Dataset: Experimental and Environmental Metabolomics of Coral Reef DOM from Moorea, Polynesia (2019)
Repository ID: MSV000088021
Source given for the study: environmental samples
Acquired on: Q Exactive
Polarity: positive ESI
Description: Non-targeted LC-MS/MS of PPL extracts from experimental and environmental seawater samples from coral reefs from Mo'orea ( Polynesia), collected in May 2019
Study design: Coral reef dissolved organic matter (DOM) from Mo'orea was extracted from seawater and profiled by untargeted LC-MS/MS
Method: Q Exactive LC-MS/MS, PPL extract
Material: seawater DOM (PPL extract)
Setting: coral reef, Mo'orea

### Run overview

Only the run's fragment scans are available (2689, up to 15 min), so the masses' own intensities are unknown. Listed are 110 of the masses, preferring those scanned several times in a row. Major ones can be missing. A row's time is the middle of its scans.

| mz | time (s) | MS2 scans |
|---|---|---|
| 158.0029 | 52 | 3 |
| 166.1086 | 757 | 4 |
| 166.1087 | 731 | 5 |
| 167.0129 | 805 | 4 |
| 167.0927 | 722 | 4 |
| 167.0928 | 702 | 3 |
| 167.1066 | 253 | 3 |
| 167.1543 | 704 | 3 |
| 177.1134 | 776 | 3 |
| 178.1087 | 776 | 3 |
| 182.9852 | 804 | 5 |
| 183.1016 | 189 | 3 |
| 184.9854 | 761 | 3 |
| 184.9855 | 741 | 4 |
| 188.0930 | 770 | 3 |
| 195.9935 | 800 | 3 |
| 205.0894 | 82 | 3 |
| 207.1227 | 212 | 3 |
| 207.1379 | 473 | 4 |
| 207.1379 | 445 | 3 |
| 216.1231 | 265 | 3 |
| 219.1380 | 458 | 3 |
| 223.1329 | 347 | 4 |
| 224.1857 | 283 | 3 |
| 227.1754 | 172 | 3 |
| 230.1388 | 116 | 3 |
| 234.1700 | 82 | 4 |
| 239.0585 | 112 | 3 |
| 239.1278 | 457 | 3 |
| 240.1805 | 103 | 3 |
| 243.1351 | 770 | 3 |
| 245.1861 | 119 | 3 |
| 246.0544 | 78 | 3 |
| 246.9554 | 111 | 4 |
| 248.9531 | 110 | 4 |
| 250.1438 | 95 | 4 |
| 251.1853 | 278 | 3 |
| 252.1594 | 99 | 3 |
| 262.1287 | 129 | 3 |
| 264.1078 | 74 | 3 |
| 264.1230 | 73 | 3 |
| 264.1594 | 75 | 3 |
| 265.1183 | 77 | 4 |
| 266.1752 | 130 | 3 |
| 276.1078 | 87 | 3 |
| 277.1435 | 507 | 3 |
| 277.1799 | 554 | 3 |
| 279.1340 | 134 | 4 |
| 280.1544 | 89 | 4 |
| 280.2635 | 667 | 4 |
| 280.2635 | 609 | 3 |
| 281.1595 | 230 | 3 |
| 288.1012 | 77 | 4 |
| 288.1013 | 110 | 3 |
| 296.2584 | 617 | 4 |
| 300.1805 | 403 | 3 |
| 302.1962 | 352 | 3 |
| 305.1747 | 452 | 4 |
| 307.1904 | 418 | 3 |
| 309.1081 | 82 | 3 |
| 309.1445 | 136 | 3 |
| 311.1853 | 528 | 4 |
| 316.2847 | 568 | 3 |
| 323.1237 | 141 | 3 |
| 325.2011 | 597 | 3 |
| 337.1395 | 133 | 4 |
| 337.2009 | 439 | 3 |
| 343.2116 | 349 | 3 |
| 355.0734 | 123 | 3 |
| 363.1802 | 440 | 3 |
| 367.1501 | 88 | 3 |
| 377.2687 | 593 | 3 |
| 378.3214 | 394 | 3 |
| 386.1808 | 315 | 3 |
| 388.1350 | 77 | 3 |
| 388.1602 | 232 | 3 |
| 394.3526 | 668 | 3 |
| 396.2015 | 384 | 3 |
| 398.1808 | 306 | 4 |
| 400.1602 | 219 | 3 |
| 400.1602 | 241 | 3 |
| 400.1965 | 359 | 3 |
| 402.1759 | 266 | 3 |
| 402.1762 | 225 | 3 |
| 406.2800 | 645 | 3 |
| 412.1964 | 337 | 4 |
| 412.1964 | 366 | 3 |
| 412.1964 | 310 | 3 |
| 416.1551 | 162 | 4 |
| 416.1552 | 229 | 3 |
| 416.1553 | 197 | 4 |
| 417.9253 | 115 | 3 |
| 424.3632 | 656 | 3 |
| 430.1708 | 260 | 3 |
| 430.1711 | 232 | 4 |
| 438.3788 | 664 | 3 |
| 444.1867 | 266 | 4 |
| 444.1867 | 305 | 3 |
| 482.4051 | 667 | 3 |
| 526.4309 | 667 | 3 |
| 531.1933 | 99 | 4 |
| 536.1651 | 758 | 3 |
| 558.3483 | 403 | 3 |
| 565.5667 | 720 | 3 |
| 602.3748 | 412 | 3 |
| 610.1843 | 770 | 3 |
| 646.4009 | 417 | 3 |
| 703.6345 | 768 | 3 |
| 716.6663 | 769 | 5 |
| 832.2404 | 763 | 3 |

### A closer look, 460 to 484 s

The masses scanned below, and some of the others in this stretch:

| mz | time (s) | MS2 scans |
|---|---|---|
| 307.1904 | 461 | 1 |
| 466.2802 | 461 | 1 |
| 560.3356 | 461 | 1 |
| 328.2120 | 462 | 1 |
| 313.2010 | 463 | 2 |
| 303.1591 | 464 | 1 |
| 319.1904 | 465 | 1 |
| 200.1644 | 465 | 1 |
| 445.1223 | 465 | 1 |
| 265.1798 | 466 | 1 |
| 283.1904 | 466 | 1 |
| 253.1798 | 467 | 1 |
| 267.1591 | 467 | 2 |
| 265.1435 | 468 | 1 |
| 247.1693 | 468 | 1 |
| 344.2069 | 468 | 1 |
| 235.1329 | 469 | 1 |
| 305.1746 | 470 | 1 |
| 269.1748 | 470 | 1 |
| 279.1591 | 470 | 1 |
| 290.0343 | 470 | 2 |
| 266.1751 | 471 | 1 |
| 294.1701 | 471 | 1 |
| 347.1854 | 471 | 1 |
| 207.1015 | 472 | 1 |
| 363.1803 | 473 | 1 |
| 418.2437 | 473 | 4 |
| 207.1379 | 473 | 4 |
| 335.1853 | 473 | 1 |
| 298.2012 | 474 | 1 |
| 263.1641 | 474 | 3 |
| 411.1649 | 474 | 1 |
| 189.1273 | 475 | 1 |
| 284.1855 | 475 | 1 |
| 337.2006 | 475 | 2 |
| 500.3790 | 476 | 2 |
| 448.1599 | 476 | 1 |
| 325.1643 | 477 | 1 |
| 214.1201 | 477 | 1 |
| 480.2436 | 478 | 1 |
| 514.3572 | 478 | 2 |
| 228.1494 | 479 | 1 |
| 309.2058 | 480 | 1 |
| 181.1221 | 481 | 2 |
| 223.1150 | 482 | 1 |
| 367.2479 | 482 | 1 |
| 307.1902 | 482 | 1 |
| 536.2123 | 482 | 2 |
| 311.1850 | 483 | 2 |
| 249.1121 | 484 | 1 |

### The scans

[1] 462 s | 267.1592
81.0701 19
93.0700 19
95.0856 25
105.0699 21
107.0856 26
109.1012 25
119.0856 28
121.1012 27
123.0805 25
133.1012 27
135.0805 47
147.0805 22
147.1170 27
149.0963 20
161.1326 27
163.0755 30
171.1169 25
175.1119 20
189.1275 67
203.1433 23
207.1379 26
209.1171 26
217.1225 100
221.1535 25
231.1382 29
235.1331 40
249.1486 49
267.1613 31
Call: Composition C15H23O4+; not identified further. Estimated probability 1.00.
Peak formulas, by exact mass:
- 81.0701 = C6H9+
- 93.0700 = C7H9+
- 95.0856 = C7H11+
- 105.0699 = C8H9+
- 107.0856 = C8H11+
- 109.1012 = C8H13+
- 119.0856 = C9H11+
- 123.0805 = C8H11O+
- 133.1012 = C10H13+
- 135.0805 = C9H11O+
- 147.0805 = C10H11O+
- 147.1170 = C11H15+
- 149.0963 = C10H13O+
- 161.1326 = C12H17+
- 163.0755 = C10H11O2+
- 171.1169 = C13H15+
- 175.1119 = C12H15O+ (C3H8O3 lost)
- 189.1275 = C13H17O+ (C2H6O3 lost)
- 203.1433 = C14H19O+ (CH2O2 + H2O lost)
- 207.1379 = C13H19O2+ (C2H4O2 lost)
- 209.1171 = C12H17O3+ (C3H6O lost)
- 217.1225 = C14H17O2+
- 221.1535 = C14H21O2+ (CH2O2 lost)
- 231.1382 = C15H19O2+ (2 H2O lost)
- 235.1331 = C14H19O3+ (CH4O lost)
- 249.1486 = C15H21O3+ (H2O lost)
- 267.1613 = C15H23O4+ (precursor)

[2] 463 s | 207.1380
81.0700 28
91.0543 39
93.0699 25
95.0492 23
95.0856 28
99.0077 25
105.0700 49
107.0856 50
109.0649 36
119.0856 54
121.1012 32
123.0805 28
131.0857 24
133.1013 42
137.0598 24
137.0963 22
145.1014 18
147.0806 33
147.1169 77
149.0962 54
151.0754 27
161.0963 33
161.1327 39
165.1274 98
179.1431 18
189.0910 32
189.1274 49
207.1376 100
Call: Composition C13H19O2+; not identified further. Estimated probability 1.00.
Peak formulas, by exact mass:
- 81.0700 = C6H9+
- 91.0543 = C7H7+
- 93.0699 = C7H9+
- 95.0492 = C6H7O+
- 95.0856 = C7H11+
- 105.0700 = C8H9+
- 107.0856 = C8H11+
- 109.0649 = C7H9O+ (C6H10O lost)
- 119.0856 = C9H11+ (C4H8O2 lost)
- 123.0805 = C8H11O+ (C5H8O lost)
- 131.0857 = C10H11+ (C3H8O2 lost)
- 133.1013 = C10H13+ (C3H6O2 lost)
- 137.0598 = C8H9O2+ (C5H10 lost)
- 137.0963 = C9H13O+ (C4H6O lost)
- 145.1014 = C11H13+ (C2H6O2 lost)
- 147.0806 = C10H11O+ (C3H8O lost)
- 147.1169 = C11H15+ (C2H4O2 lost)
- 149.0962 = C10H13O+ (C3H6O lost)
- 151.0754 = C9H11O2+ (C4H8 lost)
- 161.0963 = C11H13O+ (C2H6O lost)
- 161.1327 = C12H17+ (CH2O2 lost)
- 165.1274 = C11H17O+ (C2H2O lost)
- 179.1431 = C12H19O+ (CO lost)
- 189.1274 = C13H17O+ (H2O lost)
- 207.1376 = C13H19O2+ (precursor)

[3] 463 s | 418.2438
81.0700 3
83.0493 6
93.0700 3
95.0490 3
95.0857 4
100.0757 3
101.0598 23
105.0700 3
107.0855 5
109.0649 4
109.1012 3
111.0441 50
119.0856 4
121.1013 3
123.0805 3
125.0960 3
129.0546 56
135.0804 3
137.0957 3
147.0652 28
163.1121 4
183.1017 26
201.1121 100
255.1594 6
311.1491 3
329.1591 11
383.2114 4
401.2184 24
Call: Composition C20H36NO8+; not identified further. Estimated probability 1.00.
Peak formulas, by exact mass:
- 83.0493 = C5H7O+
- 95.0857 = C7H11+
- 101.0598 = C5H9O2+
- 107.0855 = C8H11+
- 111.0441 = C6H7O2+
- 129.0546 = C6H9O3+
- 147.0652 = C6H11O4+
- 183.1017 = C10H15O3+
- 201.1121 = C10H17O4+
- 255.1594 = C14H23O4+
- 329.1591 = C16H25O7+ (C4H11NO lost)

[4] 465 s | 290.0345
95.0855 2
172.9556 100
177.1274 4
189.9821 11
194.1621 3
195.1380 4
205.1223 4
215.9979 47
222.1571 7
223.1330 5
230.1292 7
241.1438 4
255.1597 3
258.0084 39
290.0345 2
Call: Likely formula C12H13Cl2NO3 ([M+H]+, ion C12H14Cl2NO3+). Estimated probability 0.98. Likely class: Benzene and substituted derivatives.
Peak formulas, by exact mass:
- 172.9556 = C7H3Cl2O+
- 189.9821 = C7H6Cl2NO+
- 215.9979 = C9H8Cl2NO+ (C3H6O2 lost)
- 258.0084 = C11H10Cl2NO2+ (CH4O lost)
- 290.0345 = C12H14Cl2NO3+ (precursor)
Possible structures for C12H13Cl2NO3 [M+H]+ (probability):
- methyl 3-[(2,4-dichlorobenzoyl)amino]butanoate, COC(=O)CC(C)NC(=O)c1ccc(Cl)cc1Cl, p=11%
- methyl 3-[(2,6-dichlorobenzoyl)amino]butanoate, COC(=O)CC(C)NC(=O)c1c(Cl)cccc1Cl, p=9%
- something else, p=80%

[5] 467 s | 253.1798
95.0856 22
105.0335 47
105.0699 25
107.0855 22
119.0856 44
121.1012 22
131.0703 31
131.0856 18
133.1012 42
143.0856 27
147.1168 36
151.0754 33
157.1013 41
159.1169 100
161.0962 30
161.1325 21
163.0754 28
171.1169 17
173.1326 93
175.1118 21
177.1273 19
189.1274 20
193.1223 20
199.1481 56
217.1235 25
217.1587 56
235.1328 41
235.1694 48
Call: Likely formula C15H24O3 ([M+H]+, ion C15H25O3+). Estimated probability 0.83.
Peak formulas, by exact mass:
- 95.0856 = C7H11+
- 105.0335 = C7H5O+
- 105.0699 = C8H9+
- 107.0855 = C8H11+
- 119.0856 = C9H11+
- 131.0703 = C6H11O3+
- 131.0856 = C10H11+
- 133.1012 = C10H13+
- 147.1168 = C11H15+
- 151.0754 = C9H11O2+
- 157.1013 = C12H13+
- 159.1169 = C12H15+
- 161.1325 = C12H17+ (C3H8O3 lost)
- 171.1169 = C13H15+
- 173.1326 = C13H17+
- 175.1118 = C12H15O+
- 177.1273 = C12H17O+ (C3H8O2 lost)
- 189.1274 = C13H17O+
- 193.1223 = C12H17O2+ (C3H8O lost)
- 199.1481 = C15H19+ (3 H2O lost)
- 217.1587 = C15H21O+ (2 H2O lost)
- 235.1694 = C15H23O2+ (H2O lost)

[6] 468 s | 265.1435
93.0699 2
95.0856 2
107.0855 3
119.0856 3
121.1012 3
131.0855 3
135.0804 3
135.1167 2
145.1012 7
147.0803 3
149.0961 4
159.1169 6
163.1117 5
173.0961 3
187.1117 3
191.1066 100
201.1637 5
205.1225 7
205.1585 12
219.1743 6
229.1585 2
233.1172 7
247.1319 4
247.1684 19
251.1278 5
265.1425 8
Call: Composition C15H21O4+; not identified further. Estimated probability 1.00.
Peak formulas, by exact mass:
- 145.1012 = C11H13+
- 159.1169 = C12H15+
- 163.1117 = C11H15O+
- 191.1066 = C12H15O2+ (C3H6O2 lost)
- 205.1225 = C13H17O2+ (C2H4O2 lost)
- 233.1172 = C14H17O3+ (CH4O lost)
- 251.1278 = C14H19O4+ (CH2 lost)
- 265.1425 = C15H21O4+ (precursor)

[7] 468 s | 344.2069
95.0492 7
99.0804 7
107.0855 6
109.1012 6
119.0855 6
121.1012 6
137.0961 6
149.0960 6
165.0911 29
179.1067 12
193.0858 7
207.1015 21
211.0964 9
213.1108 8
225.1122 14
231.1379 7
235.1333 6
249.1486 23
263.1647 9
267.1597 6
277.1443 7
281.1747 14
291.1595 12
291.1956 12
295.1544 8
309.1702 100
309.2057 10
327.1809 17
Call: Likely formula C17H26O6 ([M+NH4]+, ion C17H30NO6+). Estimated probability 0.97.
Peak formulas, by exact mass:
- 95.0492 = C6H7O+
- 99.0804 = C6H11O+
- 107.0855 = C8H11+
- 109.1012 = C8H13+
- 119.0855 = C9H11+
- 137.0961 = C9H13O+
- 149.0960 = C10H13O+
- 165.0911 = C10H13O2+
- 179.1067 = C11H15O2+
- 211.0964 = C11H15O4+
- 225.1122 = C12H17O4+
- 231.1379 = C15H19O2+
- 235.1333 = C14H19O3+
- 249.1486 = C15H21O3+
- 263.1647 = C16H23O3+
- 267.1597 = C15H23O4+ (C2H7NO2 lost)
- 277.1443 = C16H21O4+
- 281.1747 = C16H25O4+ (CH5NO2 lost)
- 291.1595 = C17H23O4+ (2 H2O + NH3 lost)
- 295.1544 = C16H23O5+
- 309.1702 = C17H25O5+ (H2O + NH3 lost)
- 327.1809 = C17H27O6+ (NH3 lost)

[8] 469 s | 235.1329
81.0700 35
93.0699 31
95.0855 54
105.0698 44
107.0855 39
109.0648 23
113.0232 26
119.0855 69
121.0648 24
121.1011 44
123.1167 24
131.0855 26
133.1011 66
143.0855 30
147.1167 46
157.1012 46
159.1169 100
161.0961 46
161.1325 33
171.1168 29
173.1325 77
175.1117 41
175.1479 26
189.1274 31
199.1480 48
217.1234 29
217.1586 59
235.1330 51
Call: Composition C14H19O3+; not identified further. Estimated probability 1.00.
Peak formulas, by exact mass:
- 81.0700 = C6H9+
- 93.0699 = C7H9+
- 95.0855 = C7H11+
- 105.0698 = C8H9+
- 107.0855 = C8H11+
- 109.0648 = C7H9O+
- 113.0232 = C5H5O3+
- 119.0855 = C9H11+
- 121.0648 = C8H9O+
- 123.1167 = C9H15+
- 131.0855 = C10H11+
- 133.1011 = C10H13+
- 143.0855 = C11H11+ (C3H8O3 lost)
- 147.1167 = C11H15+ (C3H4O3 lost)
- 157.1012 = C12H13+ (C2H6O3 lost)
- 159.1169 = C12H15+ (C2H4O3 lost)
- 161.0961 = C11H13O+ (C3H6O2 lost)
- 161.1325 = C12H17+ (C2H2O3 lost)
- 171.1168 = C13H15+ (CH2O2 + H2O lost)
- 173.1325 = C13H17+ (CH2O3 lost)
- 175.1117 = C12H15O+ (C2H4O2 lost)
- 189.1274 = C13H17O+ (CH2O2 lost)
- 217.1234 = C14H17O2+ (H2O lost)
- 235.1330 = C14H19O3+ (precursor)

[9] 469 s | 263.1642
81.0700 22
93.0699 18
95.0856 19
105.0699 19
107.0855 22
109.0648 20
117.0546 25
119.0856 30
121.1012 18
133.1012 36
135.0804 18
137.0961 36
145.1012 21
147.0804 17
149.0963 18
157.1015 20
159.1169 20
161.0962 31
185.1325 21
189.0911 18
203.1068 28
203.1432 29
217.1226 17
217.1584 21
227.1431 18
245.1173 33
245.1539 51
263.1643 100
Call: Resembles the [M+H]+ spectrum of Damsin (C=C1C(=O)OC2C1CCC(C)C1CCC(=O)C12C, m/z 249.1485); the precursor differs by +CH2. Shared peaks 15, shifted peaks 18. Likely C16H22O3, observed as [M+H]+. The scaffold is a hypothesis.
Peak formulas, by exact mass:
- 81.0700 = C6H9+
- 93.0699 = C7H9+
- 95.0856 = C7H11+
- 105.0699 = C8H9+
- 107.0855 = C8H11+
- 109.0648 = C7H9O+
- 119.0856 = C9H11+
- 133.1012 = C10H13+
- 135.0804 = C9H11O+
- 137.0961 = C9H13O+
- 145.1012 = C11H13+
- 147.0804 = C10H11O+
- 149.0963 = C10H13O+
- 157.1015 = C12H13+
- 159.1169 = C12H15+
- 161.0962 = C11H13O+
- 185.1325 = C14H17+ (C2H6O3 lost)
- 189.0911 = C12H13O2+ (C4H10O lost)
- 203.1068 = C13H15O2+ (C3H8O lost)
- 203.1432 = C14H19O+ (C2H4O2 lost)
- 217.1584 = C15H21O+ (CH2O2 lost)
- 227.1431 = C16H19O+ (2 H2O lost)
- 245.1539 = C16H21O2+ (H2O lost)
- 263.1643 = C16H23O3+ (precursor)

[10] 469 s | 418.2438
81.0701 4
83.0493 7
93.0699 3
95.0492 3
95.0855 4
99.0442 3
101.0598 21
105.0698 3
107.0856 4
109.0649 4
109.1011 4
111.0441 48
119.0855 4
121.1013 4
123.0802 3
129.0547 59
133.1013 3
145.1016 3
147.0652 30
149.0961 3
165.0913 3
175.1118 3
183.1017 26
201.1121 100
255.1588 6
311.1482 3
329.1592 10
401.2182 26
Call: Composition C20H36NO8+; not identified further. Estimated probability 1.00.
Peak formulas, by exact mass:
- 83.0493 = C5H7O+
- 95.0855 = C7H11+
- 101.0598 = C5H9O2+
- 107.0856 = C8H11+
- 109.1011 = C8H13+
- 111.0441 = C6H7O2+
- 129.0547 = C6H9O3+
- 147.0652 = C6H11O4+
- 183.1017 = C10H15O3+
- 201.1121 = C10H17O4+
- 255.1588 = C14H23O4+
- 329.1592 = C16H25O7+ (C4H11NO lost)
- 401.2182 = C20H33O8+ (NH3 lost)

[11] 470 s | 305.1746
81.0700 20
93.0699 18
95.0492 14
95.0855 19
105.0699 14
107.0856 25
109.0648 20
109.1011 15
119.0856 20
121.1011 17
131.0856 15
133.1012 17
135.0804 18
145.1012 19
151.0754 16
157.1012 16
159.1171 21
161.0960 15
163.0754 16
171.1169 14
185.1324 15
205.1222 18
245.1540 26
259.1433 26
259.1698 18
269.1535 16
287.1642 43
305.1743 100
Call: Composition C18H25O4+; not identified further. Estimated probability 1.00.
Peak formulas, by exact mass:
- 81.0700 = C6H9+
- 93.0699 = C7H9+
- 95.0492 = C6H7O+
- 95.0855 = C7H11+
- 105.0699 = C8H9+
- 107.0856 = C8H11+
- 109.0648 = C7H9O+
- 109.1011 = C8H13+
- 119.0856 = C9H11+
- 131.0856 = C10H11+
- 133.1012 = C10H13+
- 135.0804 = C9H11O+
- 145.1012 = C11H13+
- 151.0754 = C9H11O2+
- 157.1012 = C12H13+
- 159.1171 = C12H15+
- 161.0960 = C11H13O+
- 163.0754 = C10H11O2+
- 171.1169 = C13H15+
- 185.1324 = C14H17+
- 205.1222 = C13H17O2+
- 245.1540 = C16H21O2+ (C2H4O2 lost)
- 259.1698 = C17H23O2+ (CH2O2 lost)
- 269.1535 = C18H21O2+ (2 H2O lost)
- 287.1642 = C18H23O3+ (H2O lost)
- 305.1743 = C18H25O4+ (precursor)

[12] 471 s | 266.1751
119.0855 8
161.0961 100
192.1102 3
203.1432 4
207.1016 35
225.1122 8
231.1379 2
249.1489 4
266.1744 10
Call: Composition C15H24NO3+; not identified further. Estimated probability 1.00.
Peak formulas, by exact mass:
- 119.0855 = C9H11+
- 161.0961 = C11H13O+
- 207.1016 = C12H15O3+ (C3H9N lost)
- 266.1744 = C15H24NO3+ (precursor)

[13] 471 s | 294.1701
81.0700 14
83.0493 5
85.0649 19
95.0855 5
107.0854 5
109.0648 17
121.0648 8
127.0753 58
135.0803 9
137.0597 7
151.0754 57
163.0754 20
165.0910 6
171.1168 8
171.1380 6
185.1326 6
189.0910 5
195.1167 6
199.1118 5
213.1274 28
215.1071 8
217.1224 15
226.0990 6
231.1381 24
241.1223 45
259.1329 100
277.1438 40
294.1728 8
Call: Likely formula C16H20O4 ([M+NH4]+, ion C16H24NO4+). Estimated probability 0.99.
Peak formulas, by exact mass:
- 81.0700 = C6H9+
- 83.0493 = C5H7O+
- 85.0649 = C5H9O+
- 95.0855 = C7H11+
- 107.0854 = C8H11+
- 109.0648 = C7H9O+
- 121.0648 = C8H9O+
- 127.0753 = C7H11O2+
- 135.0803 = C9H11O+
- 137.0597 = C8H9O2+
- 151.0754 = C9H11O2+
- 163.0754 = C10H11O2+
- 165.0910 = C10H13O2+
- 171.1168 = C13H15+
- 171.1380 = C10H19O2+
- 185.1326 = C14H17+
- 189.0910 = C12H13O2+
- 195.1167 = C15H15+
- 199.1118 = C14H15O+
- 213.1274 = C15H17O+
- 215.1071 = C14H15O2+
- 217.1224 = C14H17O2+ (C2H7NO2 lost)
- 231.1381 = C15H19O2+ (CH5NO2 lost)
- 241.1223 = C16H17O2+ (2 H2O + NH3 lost)
- 259.1329 = C16H19O3+ (H2O + NH3 lost)
- 277.1438 = C16H21O4+ (NH3 lost)
- 294.1728 = C16H24NO4+ (precursor)
Possible structures for C16H20O4 [M+NH4]+ (probability):
- CC(=CCC1=C(C)C(=O)C(C)=C(C)C1=O)CCC(=O)O, p=41%
- CC1=C(C)C(=O)C(CCC2(C)CCC(=O)O2)=C(C)C1=O, p=23%
- CC(C=CC=CC(=O)O)=CC(C)C1CC=C(C)C(=O)O1, p=3%
- something else, p=33%

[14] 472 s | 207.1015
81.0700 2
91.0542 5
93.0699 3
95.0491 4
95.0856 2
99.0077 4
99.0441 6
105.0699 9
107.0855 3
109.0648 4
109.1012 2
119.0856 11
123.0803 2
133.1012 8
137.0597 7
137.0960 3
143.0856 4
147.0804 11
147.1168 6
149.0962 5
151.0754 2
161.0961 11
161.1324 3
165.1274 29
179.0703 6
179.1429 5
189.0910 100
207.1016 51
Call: Composition C12H15O3+; not identified further. Estimated probability 0.99.
Peak formulas, by exact mass:
- 91.0542 = C7H7+
- 99.0441 = C5H7O2+
- 105.0699 = C8H9+
- 119.0856 = C9H11+ (C3H4O3 lost)
- 133.1012 = C10H13+ (C2H2O3 lost)
- 137.0597 = C8H9O2+ (C4H6O lost)
- 147.0804 = C10H11O+ (C2H4O2 lost)
- 149.0962 = C10H13O+ (C2H2O2 lost)
- 161.0961 = C11H13O+ (CH2O2 lost)
- 179.0703 = C10H11O3+ (C2H4 lost)
- 189.0910 = C12H13O2+ (H2O lost)
- 207.1016 = C12H15O3+ (precursor)

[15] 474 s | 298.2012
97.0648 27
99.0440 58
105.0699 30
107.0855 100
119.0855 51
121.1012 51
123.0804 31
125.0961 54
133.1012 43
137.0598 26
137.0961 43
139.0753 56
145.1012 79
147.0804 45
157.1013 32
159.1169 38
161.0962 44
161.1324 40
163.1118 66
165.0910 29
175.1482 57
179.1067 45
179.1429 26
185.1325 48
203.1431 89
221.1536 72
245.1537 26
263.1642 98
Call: Composition C16H28NO4+; not identified further. Estimated probability 1.00.
Peak formulas, by exact mass:
- 97.0648 = C6H9O+
- 99.0440 = C5H7O2+
- 105.0699 = C8H9+
- 107.0855 = C8H11+
- 119.0855 = C9H11+
- 123.0804 = C8H11O+
- 125.0961 = C8H13O+
- 133.1012 = C10H13+
- 137.0598 = C8H9O2+
- 137.0961 = C9H13O+
- 139.0753 = C8H11O2+
- 145.1012 = C11H13+
- 147.0804 = C10H11O+
- 157.1013 = C12H13+
- 159.1169 = C12H15+
- 161.0962 = C11H13O+
- 161.1324 = C12H17+
- 163.1118 = C11H15O+
- 165.0910 = C10H13O2+
- 175.1482 = C13H19+
- 179.1067 = C11H15O2+
- 179.1429 = C12H19O+
- 185.1325 = C14H17+
- 203.1431 = C14H19O+
- 221.1536 = C14H21O2+ (C2H7NO2 lost)
- 245.1537 = C16H21O2+ (2 H2O + NH3 lost)
- 263.1642 = C16H23O3+ (H2O + NH3 lost)

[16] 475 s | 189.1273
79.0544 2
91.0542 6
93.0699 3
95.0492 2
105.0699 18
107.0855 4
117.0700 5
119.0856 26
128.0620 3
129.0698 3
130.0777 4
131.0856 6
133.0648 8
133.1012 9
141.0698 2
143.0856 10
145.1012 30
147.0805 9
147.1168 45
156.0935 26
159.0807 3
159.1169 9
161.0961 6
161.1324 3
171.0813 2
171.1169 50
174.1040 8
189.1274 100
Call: Composition C13H17O+; not identified further. Estimated probability 1.00.
Peak formulas, by exact mass:
- 91.0542 = C7H7+ (C6H10O lost)
- 93.0699 = C7H9+ (C6H8O lost)
- 95.0492 = C6H7O+ (C7H10 lost)
- 105.0699 = C8H9+ (C5H8O lost)
- 107.0855 = C8H11+ (C5H6O lost)
- 117.0700 = C9H9+ (C4H8O lost)
- 119.0856 = C9H11+ (C4H6O lost)
- 129.0698 = C10H9+ (C3H8O lost)
- 131.0856 = C10H11+ (C3H6O lost)
- 133.0648 = C9H9O+ (C4H8 lost)
- 133.1012 = C10H13+ (C3H4O lost)
- 141.0698 = C11H9+
- 143.0856 = C11H11+ (C2H6O lost)
- 145.1012 = C11H13+ (C2H4O lost)
- 147.0805 = C10H11O+ (C3H6 lost)
- 147.1168 = C11H15+ (C2H2O lost)
- 156.0935 = C12H12+•
- 159.0807 = C11H11O+ (C2H6 lost)
- 159.1169 = C12H15+ (CH2O lost)
- 161.0961 = C11H13O+ (C2H4 lost)
- 161.1324 = C12H17+ (CO lost)
- 171.1169 = C13H15+ (H2O lost)
- 174.1040 = C12H14O+•
- 189.1274 = C13H17O+ (precursor)

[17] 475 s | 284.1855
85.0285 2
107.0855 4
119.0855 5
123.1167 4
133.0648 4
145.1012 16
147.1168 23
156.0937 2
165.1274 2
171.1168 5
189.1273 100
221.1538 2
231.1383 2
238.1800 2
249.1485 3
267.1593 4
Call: Composition C15H26NO4+; not identified further. Estimated probability 1.00.
Peak formulas, by exact mass:
- 107.0855 = C8H11+
- 119.0855 = C9H11+
- 123.1167 = C9H15+
- 133.0648 = C9H9O+
- 145.1012 = C11H13+
- 147.1168 = C11H15+
- 171.1168 = C13H15+
- 189.1273 = C13H17O+

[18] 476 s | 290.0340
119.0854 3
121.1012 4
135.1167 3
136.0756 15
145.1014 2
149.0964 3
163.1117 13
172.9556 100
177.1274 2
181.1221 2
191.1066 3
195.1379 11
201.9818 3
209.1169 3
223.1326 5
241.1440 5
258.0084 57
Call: Likely formula C12H13Cl2NO3 ([M+H]+, ion C12H14Cl2NO3+). Estimated probability 0.98.
Peak formulas, by exact mass:
- 136.0756 = C8H10NO+
- 172.9556 = C7H3Cl2O+
- 258.0084 = C11H10Cl2NO2+ (CH4O lost)

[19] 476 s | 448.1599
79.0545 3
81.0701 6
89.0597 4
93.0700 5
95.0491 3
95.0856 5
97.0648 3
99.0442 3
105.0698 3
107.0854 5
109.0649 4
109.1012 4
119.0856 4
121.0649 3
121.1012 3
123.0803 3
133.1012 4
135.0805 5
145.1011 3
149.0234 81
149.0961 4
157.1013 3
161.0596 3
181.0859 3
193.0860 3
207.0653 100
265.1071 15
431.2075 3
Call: Likely formula C22H22O9 ([M+NH4]+, ion C22H26NO9+). Estimated probability 0.94.
Peak formulas, by exact mass:
- 81.0701 = C6H9+
- 93.0700 = C7H9+
- 95.0856 = C7H11+
- 107.0854 = C8H11+
- 109.0649 = C7H9O+
- 135.0805 = C9H11O+
- 149.0234 = C8H5O3+
- 207.0653 = C11H11O4+
- 265.1071 = C14H17O5+

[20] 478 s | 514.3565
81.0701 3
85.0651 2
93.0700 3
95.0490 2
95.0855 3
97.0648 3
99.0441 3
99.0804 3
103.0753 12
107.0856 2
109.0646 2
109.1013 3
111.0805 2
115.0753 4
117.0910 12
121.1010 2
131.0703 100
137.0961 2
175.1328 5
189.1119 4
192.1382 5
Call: Likely formula C24H48O10 ([M+NH4]+, ion C24H52NO10+). Estimated probability 0.94. Likely class: Organooxygen compounds.
Peak formulas, by exact mass:
- 103.0753 = C5H11O2+
- 115.0753 = C6H11O2+
- 117.0910 = C6H13O2+
- 131.0703 = C6H11O3+
- 175.1328 = C9H19O3+
- 189.1119 = C9H17O4+
- 192.1382 = C12H18NO+
Possible structures for C24H48O10 [M+NH4]+ (probability):
- CC(O)COC(C)COC(C)COC(C)COC(C)COC(C)COC(C)COC(C)C(=O)O (in silico), p=13%
- CC(O)COC(C)COC(C)COC(C)COC(C)COC(C)COC(C)COCCC(=O)O, p=10%
- CC(O)COC(C)COC(C)COC(C)C(=O)OC(C)COC(C)COC(C)COC(C)CO, p=4%
- something else, p=73%

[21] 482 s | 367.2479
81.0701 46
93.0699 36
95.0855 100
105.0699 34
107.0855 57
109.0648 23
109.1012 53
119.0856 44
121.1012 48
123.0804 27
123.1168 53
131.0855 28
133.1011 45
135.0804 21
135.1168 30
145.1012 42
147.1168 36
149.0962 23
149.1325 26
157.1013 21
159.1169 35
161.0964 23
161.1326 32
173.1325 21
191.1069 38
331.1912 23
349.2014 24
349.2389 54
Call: Likely formula C21H34O5 ([M+H]+, ion C21H35O5+). Estimated probability 0.79.
Peak formulas, by exact mass:
- 81.0701 = C6H9+
- 93.0699 = C7H9+
- 95.0855 = C7H11+
- 105.0699 = C8H9+
- 107.0855 = C8H11+
- 109.0648 = C7H9O+
- 109.1012 = C8H13+
- 119.0856 = C9H11+
- 123.0804 = C8H11O+
- 123.1168 = C9H15+
- 131.0855 = C10H11+
- 133.1011 = C10H13+
- 135.0804 = C9H11O+
- 135.1168 = C10H15+
- 145.1012 = C11H13+
- 147.1168 = C11H15+
- 149.0962 = C10H13O+
- 149.1325 = C11H17+
- 157.1013 = C12H13+
- 159.1169 = C12H15+
- 161.0964 = C11H13O+
- 161.1326 = C12H17+
- 173.1325 = C13H17+
- 191.1069 = C12H15O2+

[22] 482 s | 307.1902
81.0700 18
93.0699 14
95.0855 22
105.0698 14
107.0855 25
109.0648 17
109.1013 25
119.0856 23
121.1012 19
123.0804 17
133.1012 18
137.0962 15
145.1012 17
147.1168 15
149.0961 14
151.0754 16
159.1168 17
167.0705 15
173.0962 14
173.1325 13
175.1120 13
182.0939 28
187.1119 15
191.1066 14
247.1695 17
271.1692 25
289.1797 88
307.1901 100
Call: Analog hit: 12,15-dihydroxy-7-methyl-8-oxabicyclo[11.3.0]hexadeca-2,10-dien-9-one | CC1CCCC=CC2CC(O)CC2C(O)C=CC(=O)O1 | [M+H-H2O]+ | delta +44.0262 | +C2H4O. (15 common, 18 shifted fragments) That gives C18H27O4+. The formula is firmer than the structure.
Peak formulas, by exact mass:
- 81.0700 = C6H9+
- 93.0699 = C7H9+
- 95.0855 = C7H11+
- 105.0698 = C8H9+
- 107.0855 = C8H11+
- 109.0648 = C7H9O+
- 109.1013 = C8H13+
- 119.0856 = C9H11+
- 123.0804 = C8H11O+
- 133.1012 = C10H13+
- 137.0962 = C9H13O+
- 145.1012 = C11H13+
- 147.1168 = C11H15+
- 149.0961 = C10H13O+
- 151.0754 = C9H11O2+
- 159.1168 = C12H15+
- 173.0962 = C12H13O+
- 173.1325 = C13H17+
- 175.1120 = C12H15O+
- 187.1119 = C13H15O+
- 191.1066 = C12H15O2+
- 271.1692 = C18H23O2+ (2 H2O lost)
- 289.1797 = C18H25O3+ (H2O lost)
- 307.1901 = C18H27O4+ (precursor)

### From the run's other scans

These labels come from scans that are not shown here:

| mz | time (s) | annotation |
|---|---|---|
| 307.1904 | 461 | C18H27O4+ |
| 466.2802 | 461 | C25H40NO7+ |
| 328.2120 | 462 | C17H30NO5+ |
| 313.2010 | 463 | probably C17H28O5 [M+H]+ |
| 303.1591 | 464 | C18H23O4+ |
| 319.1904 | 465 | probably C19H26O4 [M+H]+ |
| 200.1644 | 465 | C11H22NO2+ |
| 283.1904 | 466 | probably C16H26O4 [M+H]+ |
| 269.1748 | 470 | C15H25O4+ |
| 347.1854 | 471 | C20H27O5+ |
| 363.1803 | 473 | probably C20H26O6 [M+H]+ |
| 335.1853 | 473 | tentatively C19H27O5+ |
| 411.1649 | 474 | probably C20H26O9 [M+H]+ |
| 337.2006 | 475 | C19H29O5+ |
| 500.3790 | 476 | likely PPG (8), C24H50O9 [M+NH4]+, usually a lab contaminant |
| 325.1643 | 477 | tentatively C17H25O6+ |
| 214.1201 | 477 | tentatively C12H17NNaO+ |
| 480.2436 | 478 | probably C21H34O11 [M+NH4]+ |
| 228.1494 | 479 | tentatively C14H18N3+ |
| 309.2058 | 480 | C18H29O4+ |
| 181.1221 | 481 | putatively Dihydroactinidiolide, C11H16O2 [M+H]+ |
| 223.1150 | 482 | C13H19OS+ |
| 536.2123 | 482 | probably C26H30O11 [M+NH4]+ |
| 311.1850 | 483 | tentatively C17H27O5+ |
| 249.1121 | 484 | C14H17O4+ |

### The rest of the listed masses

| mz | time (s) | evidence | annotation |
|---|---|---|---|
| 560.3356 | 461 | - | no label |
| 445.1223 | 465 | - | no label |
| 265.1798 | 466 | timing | probably [M+H-H2O]+ of the molecule that gives 283.1904 (C16H26O4) |
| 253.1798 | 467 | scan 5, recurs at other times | probably C15H24O3 [M+H]+ (perhaps background, or a peak's tail) |
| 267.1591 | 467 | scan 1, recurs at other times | C15H23O4+ (perhaps background, or a peak's tail) |
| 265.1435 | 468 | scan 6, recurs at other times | C15H21O4+ (perhaps background, or a peak's tail) |
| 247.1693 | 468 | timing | probably [M+H-2H2O]+ of the molecule that gives 283.1904 (C16H26O4) |
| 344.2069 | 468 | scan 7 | probably C17H26O6 [M+NH4]+ |
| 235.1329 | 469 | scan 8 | C14H19O3+ |
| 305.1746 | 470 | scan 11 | C18H25O4+ |
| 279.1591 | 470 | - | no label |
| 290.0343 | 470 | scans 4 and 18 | probably C12H13Cl2NO3 [M+H]+ |
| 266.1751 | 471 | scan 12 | C15H24NO3+ |
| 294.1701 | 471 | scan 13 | probably C16H20O4 [M+NH4]+ |
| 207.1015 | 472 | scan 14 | C12H15O3+ |
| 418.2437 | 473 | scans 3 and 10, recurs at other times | C20H36NO8+ (perhaps background, or a peak's tail) |
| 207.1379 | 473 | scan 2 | C13H19O2+ |
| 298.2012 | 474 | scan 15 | C16H28NO4+ |
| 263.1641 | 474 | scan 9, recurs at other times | probably C16H22O3 [M+H]+ (perhaps background, or a peak's tail) |
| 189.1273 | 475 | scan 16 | C13H17O+ |
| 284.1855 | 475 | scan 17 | C15H26NO4+ |
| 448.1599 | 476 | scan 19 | probably C22H22O9 [M+NH4]+ |
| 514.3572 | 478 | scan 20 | probably C24H48O10 [M+NH4]+ |
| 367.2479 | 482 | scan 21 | probably C21H34O5 [M+H]+ |
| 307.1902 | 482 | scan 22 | C18H27O4+ |

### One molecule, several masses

- At 466 s, 3 masses probably come from one molecule, C16H26O4: 283.1904 [M+H]+, 265.1798 [M+H-H2O]+ and 247.1693 [M+H-2H2O]+.